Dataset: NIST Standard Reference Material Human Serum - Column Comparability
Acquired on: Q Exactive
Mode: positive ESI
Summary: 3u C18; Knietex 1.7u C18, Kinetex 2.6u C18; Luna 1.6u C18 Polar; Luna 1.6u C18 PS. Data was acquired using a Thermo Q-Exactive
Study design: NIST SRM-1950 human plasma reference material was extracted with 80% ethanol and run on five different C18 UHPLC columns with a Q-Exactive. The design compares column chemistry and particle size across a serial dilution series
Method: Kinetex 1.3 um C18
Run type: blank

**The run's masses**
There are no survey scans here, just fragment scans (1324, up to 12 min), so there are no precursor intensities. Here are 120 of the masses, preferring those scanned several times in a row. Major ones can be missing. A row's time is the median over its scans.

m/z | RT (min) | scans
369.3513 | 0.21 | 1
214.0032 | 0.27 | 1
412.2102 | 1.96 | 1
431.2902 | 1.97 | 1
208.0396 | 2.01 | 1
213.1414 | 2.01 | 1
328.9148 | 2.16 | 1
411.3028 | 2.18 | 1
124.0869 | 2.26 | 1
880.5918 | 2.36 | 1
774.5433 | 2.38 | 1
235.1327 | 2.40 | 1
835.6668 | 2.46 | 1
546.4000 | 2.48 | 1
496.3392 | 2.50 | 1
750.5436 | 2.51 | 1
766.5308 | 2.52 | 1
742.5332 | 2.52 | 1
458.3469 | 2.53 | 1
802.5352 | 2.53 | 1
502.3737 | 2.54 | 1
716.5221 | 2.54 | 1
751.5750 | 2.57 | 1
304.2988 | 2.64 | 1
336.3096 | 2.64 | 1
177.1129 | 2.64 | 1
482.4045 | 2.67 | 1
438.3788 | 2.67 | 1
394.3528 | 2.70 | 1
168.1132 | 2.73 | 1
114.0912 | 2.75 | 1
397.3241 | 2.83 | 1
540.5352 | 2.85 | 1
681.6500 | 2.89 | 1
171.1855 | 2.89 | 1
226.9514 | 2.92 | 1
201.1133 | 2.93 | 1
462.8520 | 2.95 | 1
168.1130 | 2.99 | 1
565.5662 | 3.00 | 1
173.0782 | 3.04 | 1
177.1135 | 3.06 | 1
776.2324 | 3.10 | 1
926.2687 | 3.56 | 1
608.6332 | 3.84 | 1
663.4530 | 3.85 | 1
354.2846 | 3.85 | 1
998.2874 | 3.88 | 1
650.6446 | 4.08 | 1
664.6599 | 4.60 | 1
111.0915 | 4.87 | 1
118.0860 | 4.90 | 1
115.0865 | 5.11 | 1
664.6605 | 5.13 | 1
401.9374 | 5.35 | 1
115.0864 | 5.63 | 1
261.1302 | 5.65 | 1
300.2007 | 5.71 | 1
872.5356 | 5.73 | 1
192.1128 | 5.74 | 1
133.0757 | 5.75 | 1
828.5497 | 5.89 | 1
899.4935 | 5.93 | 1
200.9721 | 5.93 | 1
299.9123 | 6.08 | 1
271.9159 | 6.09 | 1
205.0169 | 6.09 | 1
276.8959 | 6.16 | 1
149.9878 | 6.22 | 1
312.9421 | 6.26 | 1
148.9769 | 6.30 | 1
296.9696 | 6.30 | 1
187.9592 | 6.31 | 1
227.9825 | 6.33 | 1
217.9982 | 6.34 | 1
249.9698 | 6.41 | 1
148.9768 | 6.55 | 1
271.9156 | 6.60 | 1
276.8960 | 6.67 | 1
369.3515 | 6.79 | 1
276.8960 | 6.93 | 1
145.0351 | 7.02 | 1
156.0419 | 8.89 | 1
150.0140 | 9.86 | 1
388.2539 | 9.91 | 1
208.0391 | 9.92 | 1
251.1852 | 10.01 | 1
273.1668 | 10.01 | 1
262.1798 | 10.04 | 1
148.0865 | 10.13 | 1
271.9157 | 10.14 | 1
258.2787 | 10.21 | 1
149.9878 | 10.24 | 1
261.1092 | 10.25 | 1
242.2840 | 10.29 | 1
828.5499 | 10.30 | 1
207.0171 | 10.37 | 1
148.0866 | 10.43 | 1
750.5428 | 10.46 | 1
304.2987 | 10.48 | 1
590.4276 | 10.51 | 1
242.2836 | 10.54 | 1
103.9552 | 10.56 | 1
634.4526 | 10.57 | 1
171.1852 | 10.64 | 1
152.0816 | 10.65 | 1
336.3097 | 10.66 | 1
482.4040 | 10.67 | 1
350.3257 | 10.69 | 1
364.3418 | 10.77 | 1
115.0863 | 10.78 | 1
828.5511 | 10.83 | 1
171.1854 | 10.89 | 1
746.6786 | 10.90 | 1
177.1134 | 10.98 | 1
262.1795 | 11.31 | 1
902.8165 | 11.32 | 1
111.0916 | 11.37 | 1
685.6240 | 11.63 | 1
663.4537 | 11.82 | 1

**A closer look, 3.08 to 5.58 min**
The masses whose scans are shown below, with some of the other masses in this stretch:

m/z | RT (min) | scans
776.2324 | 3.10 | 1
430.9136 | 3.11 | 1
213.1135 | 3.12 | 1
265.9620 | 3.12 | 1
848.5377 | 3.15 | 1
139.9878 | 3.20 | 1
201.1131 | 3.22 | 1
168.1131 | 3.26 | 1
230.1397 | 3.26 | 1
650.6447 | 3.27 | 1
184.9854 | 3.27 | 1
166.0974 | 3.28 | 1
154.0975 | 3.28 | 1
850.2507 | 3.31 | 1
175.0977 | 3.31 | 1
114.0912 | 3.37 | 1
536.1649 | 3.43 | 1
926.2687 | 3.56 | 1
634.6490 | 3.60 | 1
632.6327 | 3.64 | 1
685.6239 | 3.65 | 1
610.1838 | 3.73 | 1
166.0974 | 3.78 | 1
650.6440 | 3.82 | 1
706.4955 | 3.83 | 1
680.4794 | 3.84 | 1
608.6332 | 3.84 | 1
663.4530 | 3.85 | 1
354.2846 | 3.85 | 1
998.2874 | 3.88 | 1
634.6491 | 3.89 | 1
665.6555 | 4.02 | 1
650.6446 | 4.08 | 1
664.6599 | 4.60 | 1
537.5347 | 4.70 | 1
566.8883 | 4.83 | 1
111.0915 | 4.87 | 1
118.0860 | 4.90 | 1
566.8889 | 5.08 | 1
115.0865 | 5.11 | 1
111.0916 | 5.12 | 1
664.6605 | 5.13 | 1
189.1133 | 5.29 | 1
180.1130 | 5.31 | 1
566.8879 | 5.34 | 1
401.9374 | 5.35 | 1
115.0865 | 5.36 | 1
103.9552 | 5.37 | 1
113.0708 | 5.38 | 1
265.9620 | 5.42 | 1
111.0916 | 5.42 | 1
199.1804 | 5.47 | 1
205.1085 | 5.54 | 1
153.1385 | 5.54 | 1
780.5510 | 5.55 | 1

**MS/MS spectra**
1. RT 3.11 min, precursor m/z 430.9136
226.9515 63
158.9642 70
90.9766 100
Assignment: Reads as salt cluster ion.

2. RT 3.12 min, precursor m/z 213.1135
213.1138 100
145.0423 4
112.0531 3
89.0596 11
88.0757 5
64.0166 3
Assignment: No formula scored well. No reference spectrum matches.

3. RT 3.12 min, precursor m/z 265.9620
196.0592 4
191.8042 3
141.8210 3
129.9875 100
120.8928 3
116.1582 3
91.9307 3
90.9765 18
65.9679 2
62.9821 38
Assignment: Reads as inorganic or metal-containing ion.

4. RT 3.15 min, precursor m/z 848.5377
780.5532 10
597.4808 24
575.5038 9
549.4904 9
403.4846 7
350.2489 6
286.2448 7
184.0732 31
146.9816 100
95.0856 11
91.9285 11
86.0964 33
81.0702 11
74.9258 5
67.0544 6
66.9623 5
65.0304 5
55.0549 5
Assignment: No formula scored well. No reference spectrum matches.

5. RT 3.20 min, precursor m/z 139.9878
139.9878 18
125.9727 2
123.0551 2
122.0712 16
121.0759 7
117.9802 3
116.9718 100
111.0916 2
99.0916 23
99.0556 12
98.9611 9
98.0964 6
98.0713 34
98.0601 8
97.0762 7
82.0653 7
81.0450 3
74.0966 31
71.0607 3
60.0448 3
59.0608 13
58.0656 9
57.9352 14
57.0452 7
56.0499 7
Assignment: Probably not a sample metabolite as such: nickel adduct ion, NiC4H6N2+.

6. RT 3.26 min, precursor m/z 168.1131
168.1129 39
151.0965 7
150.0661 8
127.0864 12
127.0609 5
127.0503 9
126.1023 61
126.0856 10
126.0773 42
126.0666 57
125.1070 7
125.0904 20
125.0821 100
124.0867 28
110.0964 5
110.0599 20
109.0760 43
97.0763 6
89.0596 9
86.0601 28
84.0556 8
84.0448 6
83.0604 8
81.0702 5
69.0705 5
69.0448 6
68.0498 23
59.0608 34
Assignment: The ion is C8H14N3O+.
Assigned peaks: m/z 168.1129 C8H14N3O+ precursor; m/z 127.0864 C6H11N2O+ (loss of C2H3N); m/z 126.1023 C6H12N3+ (loss of C2H2O); m/z 126.0666 C5H8N3O+ (loss of C3H6); m/z 125.1070 C7H13N2+ (loss of HNCO); m/z 124.0867 C6H10N3+ (loss of C2H4O); m/z 110.0964 C7H12N+ (loss of CH2N2O); m/z 110.0599 C6H8NO+ (loss of C2H6N2); m/z 109.0760 C6H9N2+ (loss of C2H5NO); m/z 97.0763 C5H9N2+ (loss of C3H5NO); m/z 86.0601 C4H8NO+ (loss of C4H6N2); m/z 84.0556 C3H6N3+ (loss of C5H8O); m/z 84.0448 C4H6NO+ (loss of C4H8N2); m/z 83.0604 C4H7N2+ (loss of C4H7NO); m/z 81.0702 C6H9+ (loss of C2H5N3O); m/z 69.0705 C5H9+ (loss of C3H5N3O); m/z 69.0448 C3H5N2+ (loss of C5H9NO); m/z 68.0498 C4H6N+; m/z 59.0608 C2H7N2+

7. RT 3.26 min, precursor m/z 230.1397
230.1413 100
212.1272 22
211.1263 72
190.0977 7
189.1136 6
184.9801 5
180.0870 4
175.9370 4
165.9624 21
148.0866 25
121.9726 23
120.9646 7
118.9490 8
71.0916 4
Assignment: Best ion formula, uncertain: C12H16N5+. This spectrum alone may not be enough to confirm it.

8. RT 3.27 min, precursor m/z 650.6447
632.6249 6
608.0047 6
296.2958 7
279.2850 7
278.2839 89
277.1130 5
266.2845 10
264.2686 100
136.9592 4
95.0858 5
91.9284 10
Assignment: Likely formula C42H83NO3 ([M+H]+, ion C42H84NO3+).
Assigned peaks: m/z 296.2958 C19H38NO+; m/z 278.2839 C19H36N+; m/z 266.2845 C18H36N+; m/z 264.2686 C18H34N+; m/z 95.0858 C7H11+

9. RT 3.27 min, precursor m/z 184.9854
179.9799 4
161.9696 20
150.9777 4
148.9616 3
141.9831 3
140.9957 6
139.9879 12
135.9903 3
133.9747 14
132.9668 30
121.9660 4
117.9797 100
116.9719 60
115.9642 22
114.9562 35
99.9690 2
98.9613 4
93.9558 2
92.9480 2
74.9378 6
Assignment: Reads as inorganic or metal-containing ion.

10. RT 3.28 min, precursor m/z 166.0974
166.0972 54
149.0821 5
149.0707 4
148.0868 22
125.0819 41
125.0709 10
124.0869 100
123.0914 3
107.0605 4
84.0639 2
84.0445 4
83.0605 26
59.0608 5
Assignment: The ion is C8H12N3O+.
Assigned peaks: m/z 166.0972 C8H12N3O+ precursor; m/z 149.0707 C8H9N2O+ (loss of NH3); m/z 148.0868 C8H10N3+ (loss of H2O); m/z 125.0709 C6H9N2O+ (loss of C2H3N); m/z 124.0869 C6H10N3+ (loss of C2H2O); m/z 107.0605 C6H7N2+ (loss of C2H5NO); m/z 84.0445 C4H6NO+ (loss of C4H6N2); m/z 83.0605 C4H7N2+ (loss of C4H5NO); m/z 59.0608 C2H7N2+

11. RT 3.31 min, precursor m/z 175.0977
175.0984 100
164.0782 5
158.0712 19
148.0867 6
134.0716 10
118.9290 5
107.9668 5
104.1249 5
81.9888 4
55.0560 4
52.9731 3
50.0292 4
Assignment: The ion is C9H11N4+.
Assigned peaks: m/z 175.0984 C9H11N4+ precursor; m/z 158.0712 C9H8N3+ (loss of NH3); m/z 148.0867 C8H10N3+ (loss of HCN); m/z 134.0716 C7H8N3+ (loss of C2H3N)

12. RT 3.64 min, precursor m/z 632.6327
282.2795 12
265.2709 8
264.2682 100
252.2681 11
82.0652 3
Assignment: Fragments are those of a ceramide. Mass fits Cer 18:1;O2/24:0, C42H83NO3, as [M+H-H2O]+.
Assigned peaks: m/z 282.2795 C18H36NO+; m/z 264.2682 C18H34N+; m/z 252.2681 C17H34N+

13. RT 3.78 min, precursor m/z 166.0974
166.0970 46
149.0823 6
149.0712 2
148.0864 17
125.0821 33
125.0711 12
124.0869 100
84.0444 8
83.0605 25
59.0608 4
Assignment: The ion is C8H12N3O+.
Assigned peaks: m/z 166.0970 C8H12N3O+ precursor; m/z 148.0864 C8H10N3+ (loss of H2O); m/z 125.0711 C6H9N2O+ (loss of C2H3N); m/z 124.0869 C6H10N3+ (loss of C2H2O); m/z 84.0444 C4H6NO+ (loss of C4H6N2); m/z 83.0605 C4H7N2+ (loss of C4H5NO)

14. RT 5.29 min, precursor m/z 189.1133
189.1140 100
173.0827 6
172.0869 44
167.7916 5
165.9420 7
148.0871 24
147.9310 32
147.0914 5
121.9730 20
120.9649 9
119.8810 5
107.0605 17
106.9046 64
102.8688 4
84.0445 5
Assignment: The ion is C10H13N4+.

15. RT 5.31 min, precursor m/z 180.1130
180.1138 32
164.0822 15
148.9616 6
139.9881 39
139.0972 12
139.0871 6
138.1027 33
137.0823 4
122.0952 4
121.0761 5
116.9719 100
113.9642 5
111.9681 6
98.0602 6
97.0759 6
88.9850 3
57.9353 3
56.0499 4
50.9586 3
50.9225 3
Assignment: Best ion formula, uncertain: C9H14N3O+. This ion alone may not settle the call. Some main peaks are unassigned, so the spectrum may be mixed.

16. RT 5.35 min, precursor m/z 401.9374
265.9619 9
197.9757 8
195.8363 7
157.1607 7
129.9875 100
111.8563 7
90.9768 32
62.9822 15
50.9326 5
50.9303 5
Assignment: Reads as inorganic or metal-containing ion.

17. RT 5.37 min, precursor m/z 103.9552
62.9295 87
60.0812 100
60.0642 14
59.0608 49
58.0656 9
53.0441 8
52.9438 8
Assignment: No formula scored well. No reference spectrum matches.

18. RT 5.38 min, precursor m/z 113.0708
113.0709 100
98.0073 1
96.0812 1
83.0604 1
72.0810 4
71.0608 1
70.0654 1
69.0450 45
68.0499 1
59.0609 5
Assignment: Likely formula C5H8N2O ([M+H]+, ion C5H9N2O+). Likely class: Azoles.
Possible structures for C5H8N2O [M+H]+ (probability): OCCn1ccnc1 (0.56); not listed (0.44)
Assigned peaks: m/z 113.0709 C5H9N2O+ precursor; m/z 69.0450 C3H5N2+ (loss of C2H4O); m/z 59.0609 C2H7N2+ (loss of C3H2O)

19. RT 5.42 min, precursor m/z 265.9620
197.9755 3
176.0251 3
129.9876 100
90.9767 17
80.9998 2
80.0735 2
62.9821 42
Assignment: Reads as inorganic or metal-containing ion.

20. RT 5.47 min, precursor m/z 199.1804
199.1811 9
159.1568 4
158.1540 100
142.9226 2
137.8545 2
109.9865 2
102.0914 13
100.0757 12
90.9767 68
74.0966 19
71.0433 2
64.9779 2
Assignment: Best ion formula, uncertain: C11H23N2O+.
Assigned peaks: m/z 199.1811 C11H23N2O+ precursor; m/z 158.1540 C9H20NO+ (loss of C2H3N); m/z 102.0914 C5H12NO+ (loss of C6H11N); m/z 100.0757 C5H10NO+ (loss of C6H13N); m/z 74.0966 C4H12N+

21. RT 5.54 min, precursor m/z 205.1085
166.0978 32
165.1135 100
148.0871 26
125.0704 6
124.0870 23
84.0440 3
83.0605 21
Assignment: Best ion formula, uncertain: C10H13N4O+.
Assigned peaks: m/z 166.0978 C8H12N3O+ (loss of C2HN); m/z 148.0871 C8H10N3+ (loss of C2H3NO); m/z 125.0704 C6H9N2O+ (loss of C4H4N2); m/z 124.0870 C6H10N3+ (loss of C4H3NO); m/z 83.0605 C4H7N2+

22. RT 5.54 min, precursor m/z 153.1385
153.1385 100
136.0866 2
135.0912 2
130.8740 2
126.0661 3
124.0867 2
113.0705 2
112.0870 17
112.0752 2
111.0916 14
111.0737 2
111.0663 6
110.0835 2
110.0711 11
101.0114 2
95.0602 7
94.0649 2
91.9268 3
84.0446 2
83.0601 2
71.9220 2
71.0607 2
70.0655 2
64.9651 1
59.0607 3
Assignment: Best ion formula, uncertain: C9H17N2+. This ion alone may not settle the call.

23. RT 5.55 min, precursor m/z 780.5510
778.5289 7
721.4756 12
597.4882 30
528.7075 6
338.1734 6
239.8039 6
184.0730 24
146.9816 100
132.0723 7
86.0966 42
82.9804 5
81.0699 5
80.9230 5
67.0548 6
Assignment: Likely formula C42H80NO8P ([M+Na]+, ion C42H80NNaO8P+).
Assigned peaks: m/z 721.4756 C39H71NaO8P+ (loss of C3H9N); m/z 146.9816 C2H5NaO4P+; m/z 86.0966 C5H12N+; m/z 81.0699 C6H9+; m/z 67.0548 C5H7+

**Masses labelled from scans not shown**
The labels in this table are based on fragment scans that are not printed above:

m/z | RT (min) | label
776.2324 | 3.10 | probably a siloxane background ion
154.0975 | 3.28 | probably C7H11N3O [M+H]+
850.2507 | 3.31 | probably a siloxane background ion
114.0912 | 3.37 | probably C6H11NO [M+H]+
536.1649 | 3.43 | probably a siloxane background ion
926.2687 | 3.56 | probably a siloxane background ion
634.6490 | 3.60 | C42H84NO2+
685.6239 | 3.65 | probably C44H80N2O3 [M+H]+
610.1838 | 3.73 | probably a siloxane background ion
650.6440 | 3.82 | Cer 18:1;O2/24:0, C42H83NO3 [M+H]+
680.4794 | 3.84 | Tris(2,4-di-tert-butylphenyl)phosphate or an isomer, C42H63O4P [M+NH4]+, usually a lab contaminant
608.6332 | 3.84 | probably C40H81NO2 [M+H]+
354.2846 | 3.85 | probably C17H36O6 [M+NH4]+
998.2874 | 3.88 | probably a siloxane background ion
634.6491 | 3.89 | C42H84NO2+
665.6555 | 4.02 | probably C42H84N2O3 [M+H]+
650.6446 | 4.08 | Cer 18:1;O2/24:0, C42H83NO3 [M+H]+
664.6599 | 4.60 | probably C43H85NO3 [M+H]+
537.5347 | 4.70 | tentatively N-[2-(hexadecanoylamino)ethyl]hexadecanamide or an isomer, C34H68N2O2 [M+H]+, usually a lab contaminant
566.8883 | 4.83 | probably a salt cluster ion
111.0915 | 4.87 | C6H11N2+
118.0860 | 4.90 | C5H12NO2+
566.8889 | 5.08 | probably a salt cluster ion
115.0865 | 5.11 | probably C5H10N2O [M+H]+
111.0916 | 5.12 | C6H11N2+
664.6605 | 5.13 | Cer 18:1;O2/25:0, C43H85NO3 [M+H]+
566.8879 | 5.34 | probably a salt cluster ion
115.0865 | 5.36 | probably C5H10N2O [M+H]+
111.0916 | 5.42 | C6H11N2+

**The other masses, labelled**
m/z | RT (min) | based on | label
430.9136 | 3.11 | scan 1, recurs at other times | probably a salt cluster ion (perhaps background, or a peak's tail)
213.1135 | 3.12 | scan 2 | not assigned
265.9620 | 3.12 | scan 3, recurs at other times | probably an inorganic or metal-containing ion (perhaps background, or a peak's tail)
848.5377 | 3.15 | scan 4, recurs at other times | not assigned (perhaps background, or a peak's tail)
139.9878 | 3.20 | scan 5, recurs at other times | probably a nickel adduct ion (perhaps background, or a peak's tail)
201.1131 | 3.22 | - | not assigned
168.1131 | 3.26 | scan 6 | C8H14N3O+
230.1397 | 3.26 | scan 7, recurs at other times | tentatively C12H16N5+ (perhaps background, or a peak's tail)
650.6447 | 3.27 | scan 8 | probably C42H83NO3 [M+H]+
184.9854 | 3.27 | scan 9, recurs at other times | probably an inorganic or metal-containing ion (perhaps background, or a peak's tail)
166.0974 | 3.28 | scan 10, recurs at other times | C8H12N3O+ (perhaps background, or a peak's tail)
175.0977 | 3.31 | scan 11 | C9H11N4+
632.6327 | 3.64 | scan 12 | Cer 18:1;O2/24:0, C42H83NO3 [M+H-H2O]+
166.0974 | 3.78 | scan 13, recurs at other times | C8H12N3O+ (perhaps background, or a peak's tail)
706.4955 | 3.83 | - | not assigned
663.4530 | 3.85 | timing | probably [M+H]+ of the molecule that gives 680.4794 (Tris(2,4-di-tert-butylphenyl)phosphate or an isomer), usually a lab contaminant
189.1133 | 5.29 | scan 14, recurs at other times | probably C10H13N4+ (perhaps background, or a peak's tail)
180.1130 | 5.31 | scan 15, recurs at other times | tentatively C9H14N3O+ (the spectrum may be mixed) (perhaps background, or a peak's tail)
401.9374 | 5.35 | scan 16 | probably an inorganic or metal-containing ion
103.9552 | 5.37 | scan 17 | not assigned
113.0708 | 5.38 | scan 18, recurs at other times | probably C5H8N2O [M+H]+ (perhaps background, or a peak's tail)
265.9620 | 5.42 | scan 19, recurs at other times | probably an inorganic or metal-containing ion (perhaps background, or a peak's tail)
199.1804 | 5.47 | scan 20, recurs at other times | tentatively C11H23N2O+ (perhaps background, or a peak's tail)
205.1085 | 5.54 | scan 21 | tentatively C10H13N4O+
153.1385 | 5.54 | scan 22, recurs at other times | tentatively C9H17N2+ (perhaps background, or a peak's tail)
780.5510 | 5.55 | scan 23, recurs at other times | probably C42H80NO8P [M+Na]+ (perhaps background, or a peak's tail)

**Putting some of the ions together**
- At 3.84 min, 2 masses probably come from one molecule, Tris(2,4-di-tert-butylphenyl)phosphate or an isomer (C42H63O4P), usually a lab contaminant: 680.4794 [M+NH4]+ and 663.4530 [M+H]+.